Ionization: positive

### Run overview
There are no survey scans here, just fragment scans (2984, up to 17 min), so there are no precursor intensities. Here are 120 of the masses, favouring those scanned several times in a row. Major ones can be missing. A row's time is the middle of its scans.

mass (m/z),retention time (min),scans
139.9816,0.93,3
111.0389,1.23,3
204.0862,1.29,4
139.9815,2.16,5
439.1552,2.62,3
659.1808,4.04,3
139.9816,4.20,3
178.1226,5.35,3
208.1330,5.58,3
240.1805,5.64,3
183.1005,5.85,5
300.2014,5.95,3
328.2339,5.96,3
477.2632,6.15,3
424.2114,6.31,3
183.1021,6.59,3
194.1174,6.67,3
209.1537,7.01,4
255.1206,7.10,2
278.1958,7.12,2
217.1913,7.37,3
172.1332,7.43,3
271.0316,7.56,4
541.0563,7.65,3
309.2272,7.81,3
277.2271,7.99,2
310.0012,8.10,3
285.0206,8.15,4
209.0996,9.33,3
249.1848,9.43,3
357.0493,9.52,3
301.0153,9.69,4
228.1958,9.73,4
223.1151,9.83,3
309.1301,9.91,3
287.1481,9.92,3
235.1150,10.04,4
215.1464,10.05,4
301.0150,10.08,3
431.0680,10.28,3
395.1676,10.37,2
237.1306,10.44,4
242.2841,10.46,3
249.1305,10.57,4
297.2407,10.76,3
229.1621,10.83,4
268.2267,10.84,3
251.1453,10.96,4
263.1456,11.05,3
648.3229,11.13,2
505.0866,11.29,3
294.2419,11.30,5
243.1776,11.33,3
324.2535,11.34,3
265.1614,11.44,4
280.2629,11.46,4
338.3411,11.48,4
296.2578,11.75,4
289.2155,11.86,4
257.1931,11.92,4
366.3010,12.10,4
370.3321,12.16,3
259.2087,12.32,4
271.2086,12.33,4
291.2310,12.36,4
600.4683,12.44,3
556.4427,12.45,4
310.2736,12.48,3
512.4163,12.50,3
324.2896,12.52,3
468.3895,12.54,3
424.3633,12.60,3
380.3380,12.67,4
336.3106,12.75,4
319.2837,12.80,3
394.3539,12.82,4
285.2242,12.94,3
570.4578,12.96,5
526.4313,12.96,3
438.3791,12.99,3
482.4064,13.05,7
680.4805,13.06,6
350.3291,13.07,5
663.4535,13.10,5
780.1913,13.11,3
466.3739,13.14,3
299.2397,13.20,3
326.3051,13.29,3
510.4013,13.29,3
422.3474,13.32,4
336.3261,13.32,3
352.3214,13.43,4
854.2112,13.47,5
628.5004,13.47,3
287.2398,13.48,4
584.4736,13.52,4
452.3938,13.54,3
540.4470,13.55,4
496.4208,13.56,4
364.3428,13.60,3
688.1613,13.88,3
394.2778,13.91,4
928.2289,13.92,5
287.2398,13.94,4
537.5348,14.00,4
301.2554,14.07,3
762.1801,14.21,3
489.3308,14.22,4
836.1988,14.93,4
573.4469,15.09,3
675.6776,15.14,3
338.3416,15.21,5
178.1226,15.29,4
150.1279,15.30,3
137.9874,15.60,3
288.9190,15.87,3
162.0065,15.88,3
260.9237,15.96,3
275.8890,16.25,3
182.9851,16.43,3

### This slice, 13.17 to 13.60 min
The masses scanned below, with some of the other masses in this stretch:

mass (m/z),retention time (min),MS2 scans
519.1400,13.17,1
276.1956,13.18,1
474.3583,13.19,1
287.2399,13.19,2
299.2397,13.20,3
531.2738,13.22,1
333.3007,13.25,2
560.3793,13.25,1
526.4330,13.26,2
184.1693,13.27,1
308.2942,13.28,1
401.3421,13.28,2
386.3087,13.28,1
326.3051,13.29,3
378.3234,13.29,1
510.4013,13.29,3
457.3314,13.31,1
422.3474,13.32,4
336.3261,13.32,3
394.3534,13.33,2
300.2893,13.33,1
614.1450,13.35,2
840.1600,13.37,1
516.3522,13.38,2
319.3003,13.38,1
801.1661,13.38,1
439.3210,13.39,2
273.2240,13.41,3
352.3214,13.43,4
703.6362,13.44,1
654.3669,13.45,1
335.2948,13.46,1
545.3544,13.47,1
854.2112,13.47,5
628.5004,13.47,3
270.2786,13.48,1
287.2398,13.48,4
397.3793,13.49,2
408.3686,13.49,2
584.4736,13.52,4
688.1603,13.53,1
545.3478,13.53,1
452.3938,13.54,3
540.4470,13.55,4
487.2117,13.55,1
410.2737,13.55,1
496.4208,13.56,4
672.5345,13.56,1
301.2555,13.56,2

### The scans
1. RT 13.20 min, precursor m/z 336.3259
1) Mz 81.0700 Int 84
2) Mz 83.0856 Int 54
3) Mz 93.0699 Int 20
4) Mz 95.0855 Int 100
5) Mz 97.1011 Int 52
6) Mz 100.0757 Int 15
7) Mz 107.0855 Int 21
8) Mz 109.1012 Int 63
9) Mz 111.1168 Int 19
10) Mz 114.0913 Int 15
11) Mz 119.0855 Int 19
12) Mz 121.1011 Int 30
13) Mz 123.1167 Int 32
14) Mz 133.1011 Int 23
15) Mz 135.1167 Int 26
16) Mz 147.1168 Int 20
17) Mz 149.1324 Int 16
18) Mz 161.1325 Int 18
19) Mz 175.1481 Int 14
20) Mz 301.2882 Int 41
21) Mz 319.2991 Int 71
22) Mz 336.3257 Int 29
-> C22H42NO+; most likely C22H41NO as [M+H]+. No structure assigned. Confidence 0.95.
Assigned peaks: m/z 336.3257 precursor; m/z 319.2991 C22H39O+ (NH3 lost); m/z 301.2882 C22H37+ (H2O + NH3 lost); m/z 175.1481 C13H19+; m/z 161.1325 C12H17+; m/z 149.1324 C11H17+ (C11H25NO lost); m/z 147.1168 C11H15+; m/z 135.1167 C10H15+; m/z 133.1011 C10H13+; m/z 123.1167 C9H15+; m/z 121.1011 C9H13+; m/z 119.0855 C9H11+; m/z 114.0913 C6H12NO+; m/z 111.1168 C8H15+; m/z 109.1012 C8H13+; m/z 107.0855 C8H11+; m/z 100.0757 C5H10NO+; m/z 97.1011 C7H13+; m/z 95.0855 C7H11+; m/z 93.0699 C7H9+; m/z 83.0856 C6H11+; m/z 81.0700 C6H9+

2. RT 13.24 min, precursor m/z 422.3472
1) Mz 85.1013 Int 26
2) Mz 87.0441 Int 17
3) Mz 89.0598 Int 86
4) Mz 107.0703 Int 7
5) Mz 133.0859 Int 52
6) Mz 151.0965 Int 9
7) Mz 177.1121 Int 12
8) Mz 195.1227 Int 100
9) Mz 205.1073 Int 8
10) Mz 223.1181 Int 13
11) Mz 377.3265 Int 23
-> C22H48NO6+; most likely C22H44O6 as [M+NH4]+. No structure assigned. Confidence 0.94.
Assigned peaks: m/z 377.3265 C21H45O5+ (CH3NO lost); m/z 223.1181 C9H19O6+ (C13H29N lost); m/z 205.1073 C9H17O5+; m/z 195.1227 C8H19O5+; m/z 151.0965 C6H15O4+; m/z 107.0703 C4H11O3+; m/z 87.0441 C4H7O2+; m/z 85.1013 C6H13+
Candidates for C22H44O6 [M+NH4]+, with the chance of each: CCCCCCCCCCCCCOCCOCCOCCOCCOC=O (in silico), p=12%; not listed, p=88%

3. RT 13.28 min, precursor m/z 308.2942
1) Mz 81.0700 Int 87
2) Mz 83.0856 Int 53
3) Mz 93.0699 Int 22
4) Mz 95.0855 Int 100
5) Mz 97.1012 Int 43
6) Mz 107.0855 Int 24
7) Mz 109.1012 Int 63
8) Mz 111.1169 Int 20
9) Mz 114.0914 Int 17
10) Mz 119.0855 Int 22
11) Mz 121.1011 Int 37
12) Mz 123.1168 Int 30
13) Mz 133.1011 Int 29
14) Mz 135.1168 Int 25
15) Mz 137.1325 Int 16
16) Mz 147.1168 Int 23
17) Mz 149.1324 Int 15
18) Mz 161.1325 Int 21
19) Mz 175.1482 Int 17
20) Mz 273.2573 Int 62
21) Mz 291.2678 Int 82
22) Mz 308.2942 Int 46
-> Composition C20H38NO+; not identified further. Confidence 1.00.
Assigned peaks: m/z 308.2942 precursor; m/z 291.2678 C20H35O+ (NH3 lost); m/z 273.2573 C20H33+ (H2O + NH3 lost); m/z 161.1325 C12H17+; m/z 149.1324 C11H17+ (C9H21NO lost); m/z 147.1168 C11H15+; m/z 137.1325 C10H17+ (C10H21NO lost); m/z 135.1168 C10H15+ (C10H23NO lost); m/z 133.1011 C10H13+; m/z 123.1168 C9H15+ (C11H23NO lost); m/z 121.1011 C9H13+ (C11H25NO lost); m/z 119.0855 C9H11+; m/z 114.0914 C6H12NO+ (C14H26 lost); m/z 111.1169 C8H15+ (C12H23NO lost); m/z 109.1012 C8H13+ (C12H25NO lost); m/z 107.0855 C8H11+; m/z 97.1012 C7H13+; m/z 95.0855 C7H11+; m/z 93.0699 C7H9+; m/z 83.0856 C6H11+; m/z 81.0700 C6H9+

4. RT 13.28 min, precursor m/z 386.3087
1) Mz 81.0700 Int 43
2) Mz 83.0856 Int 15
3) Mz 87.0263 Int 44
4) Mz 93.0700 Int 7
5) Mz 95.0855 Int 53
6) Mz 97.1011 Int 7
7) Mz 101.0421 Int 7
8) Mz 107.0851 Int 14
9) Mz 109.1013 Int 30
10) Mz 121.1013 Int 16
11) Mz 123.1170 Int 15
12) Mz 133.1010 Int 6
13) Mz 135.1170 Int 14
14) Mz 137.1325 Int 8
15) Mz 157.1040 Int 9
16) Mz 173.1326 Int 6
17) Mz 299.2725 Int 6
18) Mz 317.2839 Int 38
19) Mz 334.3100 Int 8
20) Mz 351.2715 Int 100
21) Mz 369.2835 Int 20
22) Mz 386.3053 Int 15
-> Ion C22H44NO2S+; neutral C22H43NO2S, RDBE 2; structure open.
Assigned peaks: m/z 386.3053 precursor; m/z 369.2835 C22H41O2S+ (NH3 lost); m/z 351.2715 C22H39OS+ (H2O + NH3 lost); m/z 334.3100 C22H40NO+; m/z 317.2839 C22H37O+; m/z 299.2725 C22H35+; m/z 173.1326 C13H17+; m/z 157.1040 C9H17S+; m/z 137.1325 C10H17+; m/z 135.1170 C10H15+; m/z 133.1010 C10H13+; m/z 123.1170 C9H15+; m/z 121.1013 C9H13+; m/z 109.1013 C8H13+; m/z 107.0851 C8H11+; m/z 101.0421 C5H9S+; m/z 97.1011 C7H13+; m/z 95.0855 C7H11+; m/z 93.0700 C7H9+; m/z 87.0263 C4H7S+; m/z 83.0856 C6H11+; m/z 81.0700 C6H9+

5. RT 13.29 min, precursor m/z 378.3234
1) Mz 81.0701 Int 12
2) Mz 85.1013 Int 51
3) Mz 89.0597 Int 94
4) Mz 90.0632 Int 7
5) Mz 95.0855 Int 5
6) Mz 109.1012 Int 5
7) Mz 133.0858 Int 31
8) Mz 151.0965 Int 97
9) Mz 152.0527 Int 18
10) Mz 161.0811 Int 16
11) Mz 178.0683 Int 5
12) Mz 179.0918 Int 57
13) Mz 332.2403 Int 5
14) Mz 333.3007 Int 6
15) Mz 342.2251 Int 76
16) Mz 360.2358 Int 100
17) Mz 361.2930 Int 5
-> C20H44NO5+; most likely C20H40O5 as [M+NH4]+. No structure assigned. Confidence 0.90.
Assigned peaks: m/z 361.2930 C20H41O5+ (NH3 lost); m/z 333.3007 C19H41O4+ (CH3NO lost); m/z 179.0918 C7H15O5+ (C13H29N lost); m/z 161.0811 C7H13O4+; m/z 151.0965 C6H15O4+; m/z 109.1012 C8H13+; m/z 95.0855 C7H11+; m/z 85.1013 C6H13+; m/z 81.0701 C6H9+
Candidates for C20H40O5 [M+NH4]+, with the chance of each: CCCCCCCCCCCCCOCCOCCOCCOC=O (in silico), p=18%; not listed, p=82%

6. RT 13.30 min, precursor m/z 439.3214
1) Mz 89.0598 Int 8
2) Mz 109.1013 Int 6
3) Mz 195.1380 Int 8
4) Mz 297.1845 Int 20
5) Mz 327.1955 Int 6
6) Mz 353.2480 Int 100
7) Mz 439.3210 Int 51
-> Composition C29H43O3+; not identified further. Confidence 0.97.
Assigned peaks: m/z 439.3210 precursor; m/z 353.2480 C24H33O2+ (C5H10O lost); m/z 327.1955 C21H27O3+ (C8H16 lost); m/z 297.1845 C20H25O2+ (C9H18O lost); m/z 195.1380 C12H19O2+; m/z 109.1013 C8H13+

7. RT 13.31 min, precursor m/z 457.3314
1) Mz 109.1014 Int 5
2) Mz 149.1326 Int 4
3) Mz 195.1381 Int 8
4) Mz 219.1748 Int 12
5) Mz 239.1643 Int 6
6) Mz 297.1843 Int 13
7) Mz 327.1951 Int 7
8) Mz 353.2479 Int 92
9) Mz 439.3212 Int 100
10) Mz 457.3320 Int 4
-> Composition C29H45O4+; not identified further. Confidence 0.99.
Assigned peaks: m/z 457.3320 precursor; m/z 439.3212 C29H43O3+ (H2O lost); m/z 353.2479 C24H33O2+ (C5H12O2 lost); m/z 327.1951 C21H27O3+ (C8H18O lost); m/z 297.1843 C20H25O2+ (C9H20O2 lost); m/z 239.1643 C14H23O3+; m/z 219.1748 C15H23O+; m/z 195.1381 C12H19O2+; m/z 149.1326 C11H17+; m/z 109.1014 C8H13+

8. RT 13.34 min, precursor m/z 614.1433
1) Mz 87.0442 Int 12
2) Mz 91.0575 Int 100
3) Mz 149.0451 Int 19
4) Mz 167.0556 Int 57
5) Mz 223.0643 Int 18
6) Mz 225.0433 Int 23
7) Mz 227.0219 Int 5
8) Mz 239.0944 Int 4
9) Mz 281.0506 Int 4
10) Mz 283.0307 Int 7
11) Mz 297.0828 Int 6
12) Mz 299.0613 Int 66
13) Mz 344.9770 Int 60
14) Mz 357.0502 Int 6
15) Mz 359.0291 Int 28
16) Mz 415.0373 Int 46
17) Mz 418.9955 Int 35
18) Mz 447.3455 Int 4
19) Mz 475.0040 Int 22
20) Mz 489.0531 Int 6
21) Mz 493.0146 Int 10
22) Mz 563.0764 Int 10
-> Likely siloxane background ion. Confidence 0.95.

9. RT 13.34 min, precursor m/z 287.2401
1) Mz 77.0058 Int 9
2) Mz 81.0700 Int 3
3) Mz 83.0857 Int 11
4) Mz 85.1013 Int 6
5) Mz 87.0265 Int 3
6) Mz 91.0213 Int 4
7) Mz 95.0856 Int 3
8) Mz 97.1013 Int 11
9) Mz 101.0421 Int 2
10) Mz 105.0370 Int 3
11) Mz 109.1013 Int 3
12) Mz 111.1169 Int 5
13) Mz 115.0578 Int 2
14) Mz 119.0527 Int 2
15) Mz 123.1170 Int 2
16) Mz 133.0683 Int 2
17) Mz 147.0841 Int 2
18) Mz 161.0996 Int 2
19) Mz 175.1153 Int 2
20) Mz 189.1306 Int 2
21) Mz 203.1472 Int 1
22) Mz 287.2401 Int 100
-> C17H35OS+; most likely C17H34OS as [M+H]+. No structure assigned. Confidence 0.95.
Assigned peaks: m/z 287.2401 precursor; m/z 203.1472 C11H23OS+ (C6H12 lost); m/z 189.1306 C10H21OS+ (C7H14 lost); m/z 175.1153 C9H19OS+ (C8H16 lost); m/z 161.0996 C8H17OS+ (C9H18 lost); m/z 147.0841 C7H15OS+ (C10H20 lost); m/z 133.0683 C6H13OS+ (C11H22 lost); m/z 123.1170 C9H15+; m/z 119.0527 C5H11OS+ (C12H24 lost); m/z 115.0578 C6H11S+ (C11H24O lost); m/z 111.1169 C8H15+ (C9H20OS lost); m/z 109.1013 C8H13+; m/z 105.0370 C4H9OS+ (C13H26 lost); m/z 101.0421 C5H9S+ (C12H26O lost); m/z 97.1013 C7H13+ (C10H22OS lost); m/z 95.0856 C7H11+; m/z 91.0213 C3H7OS+ (C14H28 lost); m/z 87.0265 C4H7S+; m/z 85.1013 C6H13+; m/z 83.0857 C6H11+; m/z 81.0700 C6H9+; m/z 77.0058 C2H5OS+

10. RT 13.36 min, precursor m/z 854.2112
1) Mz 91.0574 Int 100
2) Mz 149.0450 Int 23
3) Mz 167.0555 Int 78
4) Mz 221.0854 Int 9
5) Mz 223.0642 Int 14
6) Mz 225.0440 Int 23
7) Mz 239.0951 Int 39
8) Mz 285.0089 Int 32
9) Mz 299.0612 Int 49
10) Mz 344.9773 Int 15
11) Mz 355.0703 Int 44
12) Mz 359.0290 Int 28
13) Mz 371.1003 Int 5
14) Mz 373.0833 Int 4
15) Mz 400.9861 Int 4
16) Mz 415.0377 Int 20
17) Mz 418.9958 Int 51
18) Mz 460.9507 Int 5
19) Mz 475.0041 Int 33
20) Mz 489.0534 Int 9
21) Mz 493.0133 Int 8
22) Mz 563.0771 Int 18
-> Likely siloxane background ion. Confidence 0.95.

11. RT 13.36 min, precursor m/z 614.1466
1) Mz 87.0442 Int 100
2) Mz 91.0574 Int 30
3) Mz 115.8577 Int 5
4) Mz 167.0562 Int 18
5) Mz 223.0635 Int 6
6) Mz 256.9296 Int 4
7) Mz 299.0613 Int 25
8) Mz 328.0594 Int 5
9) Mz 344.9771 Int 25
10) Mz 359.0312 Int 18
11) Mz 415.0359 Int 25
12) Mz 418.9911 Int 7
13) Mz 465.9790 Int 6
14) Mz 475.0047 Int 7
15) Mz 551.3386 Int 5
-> Likely siloxane background ion. This scan alone may not settle the call. Confidence 0.93.

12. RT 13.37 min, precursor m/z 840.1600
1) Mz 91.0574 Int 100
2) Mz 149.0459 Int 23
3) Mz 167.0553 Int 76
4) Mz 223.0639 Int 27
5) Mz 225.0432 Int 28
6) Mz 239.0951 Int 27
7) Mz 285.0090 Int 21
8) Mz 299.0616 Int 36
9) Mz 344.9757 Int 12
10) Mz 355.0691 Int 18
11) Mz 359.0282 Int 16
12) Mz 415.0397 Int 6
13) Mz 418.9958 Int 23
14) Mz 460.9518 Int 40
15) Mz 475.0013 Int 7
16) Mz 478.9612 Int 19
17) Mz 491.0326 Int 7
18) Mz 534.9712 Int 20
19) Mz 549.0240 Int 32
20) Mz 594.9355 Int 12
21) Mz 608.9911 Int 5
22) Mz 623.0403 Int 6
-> Likely siloxane background ion. Confidence 0.95.

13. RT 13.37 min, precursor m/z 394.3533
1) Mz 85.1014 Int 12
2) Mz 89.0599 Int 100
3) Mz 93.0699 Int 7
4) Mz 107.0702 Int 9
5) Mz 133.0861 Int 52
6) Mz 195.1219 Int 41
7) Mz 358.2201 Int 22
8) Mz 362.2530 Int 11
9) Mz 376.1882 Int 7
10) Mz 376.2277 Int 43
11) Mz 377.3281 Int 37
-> [M+NH4]+ of C21H44O5; a weak lead is 2-[2-[2-(2-tridecoxyethoxy)ethoxy]ethoxy]ethanol, CCCCCCCCCCCCCOCCOCCOCCOCCO or something close to it. Confidence 0.60.
Assigned peaks: m/z 377.3281 C21H45O5+ (NH3 lost); m/z 195.1219 C8H19O5+ (C13H29N lost); m/z 107.0702 C4H11O3+; m/z 93.0699 C7H9+; m/z 85.1014 C6H13+

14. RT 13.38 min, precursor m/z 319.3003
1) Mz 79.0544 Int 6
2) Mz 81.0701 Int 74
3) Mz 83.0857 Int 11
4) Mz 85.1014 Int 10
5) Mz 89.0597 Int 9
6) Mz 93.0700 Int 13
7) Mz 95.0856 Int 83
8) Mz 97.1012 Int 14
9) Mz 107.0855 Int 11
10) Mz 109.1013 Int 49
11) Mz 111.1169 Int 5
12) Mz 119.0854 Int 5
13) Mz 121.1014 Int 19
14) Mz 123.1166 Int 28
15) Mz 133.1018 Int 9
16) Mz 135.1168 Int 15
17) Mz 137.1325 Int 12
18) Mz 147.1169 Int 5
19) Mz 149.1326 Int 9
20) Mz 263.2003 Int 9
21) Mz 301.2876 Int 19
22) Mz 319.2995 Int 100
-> Comes out with scan 1, and the two masses fit one molecule, C22H41NO, as [M+H]+ there and [M+H-NH3]+ here. The ion is then C22H39O+.
Assigned peaks: m/z 319.2995 precursor; m/z 301.2876 C22H37+ (H2O lost); m/z 149.1326 C11H17+ (C11H22O lost); m/z 147.1169 C11H15+ (C11H24O lost); m/z 137.1325 C10H17+ (C12H22O lost); m/z 135.1168 C10H15+ (C12H24O lost); m/z 133.1018 C10H13+ (C12H26O lost); m/z 123.1166 C9H15+ (C13H24O lost); m/z 121.1014 C9H13+ (C13H26O lost); m/z 119.0854 C9H11+; m/z 111.1169 C8H15+; m/z 109.1013 C8H13+; m/z 107.0855 C8H11+; m/z 97.1012 C7H13+; m/z 95.0856 C7H11+; m/z 93.0700 C7H9+; m/z 85.1014 C6H13+; m/z 83.0857 C6H11+; m/z 81.0701 C6H9+; m/z 79.0544 C6H7+

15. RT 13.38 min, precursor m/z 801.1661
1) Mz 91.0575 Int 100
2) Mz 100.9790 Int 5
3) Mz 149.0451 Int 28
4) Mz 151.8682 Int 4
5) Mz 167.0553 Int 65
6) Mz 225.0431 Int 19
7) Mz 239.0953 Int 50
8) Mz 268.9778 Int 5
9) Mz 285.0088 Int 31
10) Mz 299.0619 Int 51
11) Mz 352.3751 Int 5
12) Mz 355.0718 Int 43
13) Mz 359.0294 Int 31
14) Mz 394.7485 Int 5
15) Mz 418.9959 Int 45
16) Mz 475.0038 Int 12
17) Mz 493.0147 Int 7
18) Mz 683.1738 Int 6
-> Likely siloxane background ion. Confidence 0.95.

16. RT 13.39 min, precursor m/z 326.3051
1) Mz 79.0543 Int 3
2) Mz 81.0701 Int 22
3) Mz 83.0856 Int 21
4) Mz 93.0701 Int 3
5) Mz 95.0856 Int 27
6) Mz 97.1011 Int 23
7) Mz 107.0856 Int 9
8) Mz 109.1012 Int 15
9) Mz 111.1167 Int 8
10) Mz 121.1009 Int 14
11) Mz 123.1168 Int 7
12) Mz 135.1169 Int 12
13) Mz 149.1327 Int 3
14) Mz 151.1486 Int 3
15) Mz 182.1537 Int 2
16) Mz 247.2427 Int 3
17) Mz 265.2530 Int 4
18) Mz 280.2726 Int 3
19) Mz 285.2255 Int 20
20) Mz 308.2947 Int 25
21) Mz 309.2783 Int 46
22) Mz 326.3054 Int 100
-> A weak lead: NAE 18:1, C20H39NO2, [M+H]+. Confidence 0.52.
Assigned peaks: m/z 326.3054 precursor; m/z 309.2783 C20H37O2+ (NH3 lost); m/z 308.2947 C20H38NO+ (H2O lost); m/z 265.2530 C18H33O+ (C2H7NO lost); m/z 247.2427 C18H31+; m/z 182.1537 C11H20NO+ (C9H20O lost); m/z 151.1486 C11H19+ (C9H21NO2 lost); m/z 149.1327 C11H17+; m/z 135.1169 C10H15+; m/z 123.1168 C9H15+; m/z 121.1009 C9H13+; m/z 111.1167 C8H15+; m/z 109.1012 C8H13+; m/z 107.0856 C8H11+; m/z 97.1011 C7H13+; m/z 95.0856 C7H11+; m/z 93.0701 C7H9+; m/z 83.0856 C6H11+; m/z 81.0701 C6H9+; m/z 79.0543 C6H7+

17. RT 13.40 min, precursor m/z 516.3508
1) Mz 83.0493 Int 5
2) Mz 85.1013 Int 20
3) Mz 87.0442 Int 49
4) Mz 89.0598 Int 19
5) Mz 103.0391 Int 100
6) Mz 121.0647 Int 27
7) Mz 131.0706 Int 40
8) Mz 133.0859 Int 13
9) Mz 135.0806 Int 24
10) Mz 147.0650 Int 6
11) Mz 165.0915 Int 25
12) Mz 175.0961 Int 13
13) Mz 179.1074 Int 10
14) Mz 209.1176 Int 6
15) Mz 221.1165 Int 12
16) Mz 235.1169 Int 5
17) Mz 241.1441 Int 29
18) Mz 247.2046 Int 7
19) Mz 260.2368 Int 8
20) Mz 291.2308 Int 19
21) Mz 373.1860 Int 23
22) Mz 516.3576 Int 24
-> [M+NH4]+ of C27H46O8; a weak lead is CCCCCCCCCc1ccc(OCCOCCOCCOCCOCCOCC(=O)O)cc1 or something close to it. Confidence 0.52.
Assigned peaks: m/z 516.3576 precursor; m/z 373.1860 C18H29O8+ (C9H21N lost); m/z 291.2308 C19H31O2+; m/z 260.2368 C18H30N+; m/z 247.2046 C17H27O+; m/z 241.1441 C13H21O4+; m/z 235.1169 C10H19O6+; m/z 221.1165 C13H17O3+; m/z 209.1176 C12H17O3+; m/z 179.1074 C11H15O2+; m/z 175.0961 C8H15O4+; m/z 165.0915 C10H13O2+; m/z 147.0650 C6H11O4+; m/z 135.0806 C9H11O+; m/z 131.0706 C6H11O3+; m/z 121.0647 C8H9O+; m/z 103.0391 C4H7O3+; m/z 87.0442 C4H7O2+; m/z 85.1013 C6H13+; m/z 83.0493 C5H7O+
Candidates for C27H46O8 [M+NH4]+, with the chance of each: CCCCCCCCCc1ccc(OCCOCCOCCOCCOCCOCC(=O)O)cc1, p=42%; CCC(C)CCC(CC)c1ccc(OCCOCCOCCOCCOCCOCC(=O)O)cc1, p=8%; not listed, p=50%

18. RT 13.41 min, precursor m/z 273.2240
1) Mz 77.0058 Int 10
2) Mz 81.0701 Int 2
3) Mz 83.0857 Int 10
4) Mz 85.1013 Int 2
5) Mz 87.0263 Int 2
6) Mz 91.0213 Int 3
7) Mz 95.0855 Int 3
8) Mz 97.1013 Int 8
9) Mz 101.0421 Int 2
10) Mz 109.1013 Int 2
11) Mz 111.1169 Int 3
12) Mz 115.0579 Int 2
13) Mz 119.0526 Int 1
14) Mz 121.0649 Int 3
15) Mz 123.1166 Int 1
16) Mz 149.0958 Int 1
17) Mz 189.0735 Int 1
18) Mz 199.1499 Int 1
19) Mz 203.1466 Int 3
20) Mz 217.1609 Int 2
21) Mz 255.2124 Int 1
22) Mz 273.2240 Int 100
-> C16H33OS+; most likely C16H32OS as [M+H]+. No structure assigned. This scan alone may not settle the call. Confidence 0.80.
Assigned peaks: m/z 273.2240 precursor; m/z 217.1609 C12H25OS+ (C4H8 lost); m/z 203.1466 C11H23OS+ (C5H10 lost); m/z 123.1166 C9H15+; m/z 119.0526 C5H11OS+ (C11H22 lost); m/z 115.0579 C6H11S+ (C10H22O lost); m/z 111.1169 C8H15+ (C8H18OS lost); m/z 109.1013 C8H13+; m/z 101.0421 C5H9S+ (C11H24O lost); m/z 97.1013 C7H13+ (C9H20OS lost); m/z 95.0855 C7H11+; m/z 91.0213 C3H7OS+ (C13H26 lost); m/z 87.0263 C4H7S+ (C12H26O lost); m/z 85.1013 C6H13+ (C10H20OS lost); m/z 83.0857 C6H11+ (C10H22OS lost); m/z 81.0701 C6H9+; m/z 77.0058 C2H5OS+ (C14H28 lost)

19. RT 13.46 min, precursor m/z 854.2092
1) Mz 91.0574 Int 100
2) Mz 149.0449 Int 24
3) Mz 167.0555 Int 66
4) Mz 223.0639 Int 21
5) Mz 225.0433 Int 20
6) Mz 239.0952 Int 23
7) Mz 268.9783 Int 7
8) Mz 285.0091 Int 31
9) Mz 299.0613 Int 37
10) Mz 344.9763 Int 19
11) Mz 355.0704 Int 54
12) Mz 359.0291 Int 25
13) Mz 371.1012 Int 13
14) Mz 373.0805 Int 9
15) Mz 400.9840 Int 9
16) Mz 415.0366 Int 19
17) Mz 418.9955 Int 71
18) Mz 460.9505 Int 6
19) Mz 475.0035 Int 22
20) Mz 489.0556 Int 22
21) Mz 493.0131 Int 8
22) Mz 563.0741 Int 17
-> Likely siloxane background ion. Confidence 0.95.

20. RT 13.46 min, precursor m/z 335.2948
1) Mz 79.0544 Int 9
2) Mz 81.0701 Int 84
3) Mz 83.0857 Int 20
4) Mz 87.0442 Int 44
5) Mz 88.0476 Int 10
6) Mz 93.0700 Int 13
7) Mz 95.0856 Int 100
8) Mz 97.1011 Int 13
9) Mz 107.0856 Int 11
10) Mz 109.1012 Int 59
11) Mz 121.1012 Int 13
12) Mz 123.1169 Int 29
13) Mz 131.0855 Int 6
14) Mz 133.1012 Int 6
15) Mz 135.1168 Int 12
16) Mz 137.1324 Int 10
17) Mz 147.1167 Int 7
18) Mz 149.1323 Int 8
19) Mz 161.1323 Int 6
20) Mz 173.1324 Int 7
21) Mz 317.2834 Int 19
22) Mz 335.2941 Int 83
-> Composition C22H39O2+; not identified further. Confidence 1.00.
Assigned peaks: m/z 335.2941 precursor; m/z 317.2834 C22H37O+ (H2O lost); m/z 173.1324 C13H17+; m/z 161.1323 C12H17+ (C10H22O2 lost); m/z 149.1323 C11H17+ (C11H22O2 lost); m/z 147.1167 C11H15+ (C11H24O2 lost); m/z 137.1324 C10H17+ (C12H22O2 lost); m/z 135.1168 C10H15+; m/z 133.1012 C10H13+; m/z 131.0855 C10H11+; m/z 123.1169 C9H15+; m/z 121.1012 C9H13+; m/z 109.1012 C8H13+; m/z 107.0856 C8H11+; m/z 97.1011 C7H13+; m/z 95.0856 C7H11+; m/z 93.0700 C7H9+; m/z 87.0442 C4H7O2+; m/z 83.0857 C6H11+; m/z 81.0701 C6H9+; m/z 79.0544 C6H7+

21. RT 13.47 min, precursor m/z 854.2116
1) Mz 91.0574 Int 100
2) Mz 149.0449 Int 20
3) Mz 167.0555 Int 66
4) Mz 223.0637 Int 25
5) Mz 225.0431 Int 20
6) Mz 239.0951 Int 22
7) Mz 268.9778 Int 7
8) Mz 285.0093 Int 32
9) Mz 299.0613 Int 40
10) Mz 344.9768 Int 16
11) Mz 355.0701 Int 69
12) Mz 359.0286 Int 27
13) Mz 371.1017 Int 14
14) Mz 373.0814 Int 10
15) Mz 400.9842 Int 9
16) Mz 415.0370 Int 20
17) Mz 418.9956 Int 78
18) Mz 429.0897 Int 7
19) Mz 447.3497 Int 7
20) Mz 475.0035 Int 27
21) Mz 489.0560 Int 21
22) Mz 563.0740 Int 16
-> Likely siloxane background ion. Confidence 0.95.

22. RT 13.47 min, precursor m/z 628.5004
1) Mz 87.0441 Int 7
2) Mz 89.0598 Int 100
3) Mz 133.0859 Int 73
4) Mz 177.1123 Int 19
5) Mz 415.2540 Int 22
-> [M+NH4]+ of C32H66O10; a weak lead is CCCCCCCCCCCCCCOCCOCCOCCOCCOCCOCCOCCOCCOCCO or something close to it. Confidence 0.66. Likely class: Organooxygen compounds.
Assigned peaks: m/z 415.2540 C18H39O10+; m/z 177.1123 C8H17O4+; m/z 133.0859 C6H13O3+; m/z 89.0598 C4H9O2+; m/z 87.0441 C4H7O2+

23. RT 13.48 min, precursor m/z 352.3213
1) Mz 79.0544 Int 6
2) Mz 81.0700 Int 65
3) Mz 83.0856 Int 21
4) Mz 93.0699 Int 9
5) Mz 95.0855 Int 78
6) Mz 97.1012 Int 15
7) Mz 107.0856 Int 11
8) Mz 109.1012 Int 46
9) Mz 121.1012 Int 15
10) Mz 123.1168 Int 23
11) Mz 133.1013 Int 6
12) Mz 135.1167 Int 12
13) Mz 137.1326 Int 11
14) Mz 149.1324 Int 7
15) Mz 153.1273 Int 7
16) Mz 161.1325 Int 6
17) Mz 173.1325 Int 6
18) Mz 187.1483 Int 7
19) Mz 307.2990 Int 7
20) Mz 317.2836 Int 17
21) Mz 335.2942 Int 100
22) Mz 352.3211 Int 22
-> Composition C22H42NO2+; not identified further. Confidence 1.00.
Assigned peaks: m/z 352.3211 precursor; m/z 335.2942 C22H39O2+ (NH3 lost); m/z 317.2836 C22H37O+ (H2O + NH3 lost); m/z 307.2990 C21H39O+ (CH3NO lost); m/z 187.1483 C14H19+; m/z 173.1325 C13H17+; m/z 161.1325 C12H17+; m/z 153.1273 C10H17O+ (C12H25NO lost); m/z 149.1324 C11H17+; m/z 137.1326 C10H17+; m/z 135.1167 C10H15+; m/z 133.1013 C10H13+; m/z 123.1168 C9H15+; m/z 121.1012 C9H13+; m/z 109.1012 C8H13+; m/z 107.0856 C8H11+; m/z 97.1012 C7H13+; m/z 95.0855 C7H11+; m/z 93.0699 C7H9+; m/z 83.0856 C6H11+; m/z 81.0700 C6H9+; m/z 79.0544 C6H7+

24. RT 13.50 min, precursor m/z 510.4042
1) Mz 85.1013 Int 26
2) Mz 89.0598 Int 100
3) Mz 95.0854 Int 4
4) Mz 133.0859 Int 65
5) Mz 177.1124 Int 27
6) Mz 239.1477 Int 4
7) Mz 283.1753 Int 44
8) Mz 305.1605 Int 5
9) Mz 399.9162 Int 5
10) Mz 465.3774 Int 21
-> C26H56NO8+; most likely C26H52O8 as [M+NH4]+. No structure assigned. Confidence 0.74.
Assigned peaks: m/z 465.3774 C25H53O7+ (CH3NO lost); m/z 283.1753 C12H27O7+; m/z 239.1477 C10H23O6+; m/z 177.1124 C8H17O4+; m/z 133.0859 C6H13O3+; m/z 95.0854 C7H11+; m/z 89.0598 C4H9O2+; m/z 85.1013 C6H13+

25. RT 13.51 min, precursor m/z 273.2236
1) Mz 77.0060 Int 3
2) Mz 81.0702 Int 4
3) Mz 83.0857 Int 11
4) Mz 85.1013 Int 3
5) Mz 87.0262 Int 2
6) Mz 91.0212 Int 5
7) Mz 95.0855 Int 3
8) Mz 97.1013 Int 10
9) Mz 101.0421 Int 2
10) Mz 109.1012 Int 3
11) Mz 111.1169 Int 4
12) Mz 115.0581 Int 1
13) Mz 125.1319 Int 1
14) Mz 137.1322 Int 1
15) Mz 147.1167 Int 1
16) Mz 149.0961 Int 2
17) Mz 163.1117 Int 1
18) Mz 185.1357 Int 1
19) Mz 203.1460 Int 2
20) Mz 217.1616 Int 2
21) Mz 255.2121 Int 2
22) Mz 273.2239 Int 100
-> C16H33OS+; most likely C16H32OS as [M+H]+. No structure assigned. Confidence 0.86.
Assigned peaks: m/z 273.2239 precursor; m/z 217.1616 C12H25OS+ (C4H8 lost); m/z 203.1460 C11H23OS+ (C5H10 lost); m/z 185.1357 C11H21S+ (C5H12O lost); m/z 137.1322 C10H17+; m/z 125.1319 C9H17+ (C7H16OS lost); m/z 115.0581 C6H11S+ (C10H22O lost); m/z 111.1169 C8H15+ (C8H18OS lost); m/z 109.1012 C8H13+; m/z 101.0421 C5H9S+ (C11H24O lost); m/z 97.1013 C7H13+ (C9H20OS lost); m/z 95.0855 C7H11+; m/z 91.0212 C3H7OS+ (C13H26 lost); m/z 87.0262 C4H7S+ (C12H26O lost); m/z 85.1013 C6H13+ (C10H20OS lost); m/z 83.0857 C6H11+ (C10H22OS lost); m/z 81.0702 C6H9+; m/z 77.0060 C2H5OS+ (C14H28 lost)

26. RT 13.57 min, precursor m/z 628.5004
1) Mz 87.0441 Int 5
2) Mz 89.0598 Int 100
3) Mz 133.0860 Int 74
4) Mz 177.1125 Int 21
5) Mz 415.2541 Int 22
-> [M+NH4]+ of C32H66O10; a weak lead is CCCCCCCCCCCCCCOCCOCCOCCOCCOCCOCCOCCOCCOCCO or something close to it. Confidence 0.66. Likely class: Organooxygen compounds.
Assigned peaks: m/z 415.2541 C18H39O10+; m/z 177.1125 C8H17O4+; m/z 133.0860 C6H13O3+; m/z 89.0598 C4H9O2+; m/z 87.0441 C4H7O2+

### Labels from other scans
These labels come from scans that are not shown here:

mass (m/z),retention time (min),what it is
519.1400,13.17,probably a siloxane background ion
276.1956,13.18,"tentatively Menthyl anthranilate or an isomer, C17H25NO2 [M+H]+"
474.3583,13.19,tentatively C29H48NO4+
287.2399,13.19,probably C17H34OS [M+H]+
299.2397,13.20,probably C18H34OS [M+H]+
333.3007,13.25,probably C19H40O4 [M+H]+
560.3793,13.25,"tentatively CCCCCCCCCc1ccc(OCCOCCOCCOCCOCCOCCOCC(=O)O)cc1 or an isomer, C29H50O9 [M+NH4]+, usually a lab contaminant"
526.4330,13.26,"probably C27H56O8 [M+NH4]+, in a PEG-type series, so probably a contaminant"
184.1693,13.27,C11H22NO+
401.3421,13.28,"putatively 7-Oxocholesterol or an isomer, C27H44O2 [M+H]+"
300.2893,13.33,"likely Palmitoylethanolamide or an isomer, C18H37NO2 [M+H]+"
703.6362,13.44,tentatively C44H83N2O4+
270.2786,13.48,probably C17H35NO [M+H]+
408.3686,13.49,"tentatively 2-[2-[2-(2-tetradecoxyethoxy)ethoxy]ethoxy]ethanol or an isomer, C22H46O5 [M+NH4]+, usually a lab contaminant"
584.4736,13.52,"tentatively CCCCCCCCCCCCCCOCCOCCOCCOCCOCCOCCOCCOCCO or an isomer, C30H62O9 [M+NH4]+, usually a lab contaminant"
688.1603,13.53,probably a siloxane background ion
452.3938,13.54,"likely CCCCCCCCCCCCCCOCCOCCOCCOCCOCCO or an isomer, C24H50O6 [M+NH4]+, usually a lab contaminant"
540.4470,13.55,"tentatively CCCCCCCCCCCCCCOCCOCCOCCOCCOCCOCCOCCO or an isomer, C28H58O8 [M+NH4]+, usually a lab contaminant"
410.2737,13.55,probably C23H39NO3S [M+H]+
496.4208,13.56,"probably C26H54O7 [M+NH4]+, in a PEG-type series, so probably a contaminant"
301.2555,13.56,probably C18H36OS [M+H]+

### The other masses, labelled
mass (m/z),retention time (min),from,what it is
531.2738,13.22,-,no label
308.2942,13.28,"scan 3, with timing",probably [M+H-H2O]+ of the molecule that gives 326.3051 (tentatively NAE 18:1)
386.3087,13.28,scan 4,C22H44NO2S+
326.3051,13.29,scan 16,"tentatively NAE 18:1, C20H39NO2 [M+H]+"
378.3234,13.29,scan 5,probably C20H40O5 [M+NH4]+
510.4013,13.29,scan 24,probably C26H52O8 [M+NH4]+
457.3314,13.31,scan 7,C29H45O4+
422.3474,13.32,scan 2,probably C22H44O6 [M+NH4]+
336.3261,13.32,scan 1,probably C22H41NO [M+H]+
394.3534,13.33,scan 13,"tentatively 2-[2-[2-(2-tridecoxyethoxy)ethoxy]ethoxy]ethanol or an isomer, C21H44O5 [M+NH4]+, usually a lab contaminant"
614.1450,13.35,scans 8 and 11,probably a siloxane background ion
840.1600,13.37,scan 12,probably a siloxane background ion
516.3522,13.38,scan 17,"tentatively CCCCCCCCCc1ccc(OCCOCCOCCOCCOCCOCC(=O)O)cc1 or an isomer, C27H46O8 [M+NH4]+, usually a lab contaminant"
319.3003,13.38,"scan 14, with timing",probably [M+H-NH3]+ of the molecule that gives 336.3261 (C22H41NO)
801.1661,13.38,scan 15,probably a siloxane background ion
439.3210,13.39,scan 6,C29H43O3+
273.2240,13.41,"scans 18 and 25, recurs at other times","probably C16H32OS [M+H]+ (perhaps background, or a peak's tail)"
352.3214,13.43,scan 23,C22H42NO2+
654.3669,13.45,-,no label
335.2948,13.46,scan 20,C22H39O2+
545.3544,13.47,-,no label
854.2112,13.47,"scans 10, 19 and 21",probably a siloxane background ion
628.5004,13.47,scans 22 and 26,"tentatively CCCCCCCCCCCCCCOCCOCCOCCOCCOCCOCCOCCOCCOCCO or an isomer, C32H66O10 [M+NH4]+, usually a lab contaminant"
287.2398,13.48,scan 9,probably C17H34OS [M+H]+
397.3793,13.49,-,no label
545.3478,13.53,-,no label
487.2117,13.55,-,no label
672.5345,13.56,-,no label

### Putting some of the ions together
- At 13.29 min, 2 masses probably come from one molecule, tentatively NAE 18:1 (C20H39NO2): 326.3051 [M+H]+ and 308.2942 [M+H-H2O]+.
- At 13.32 min, 2 masses probably come from one molecule, C22H41NO: 336.3261 [M+H]+ and 319.3003 [M+H-NH3]+.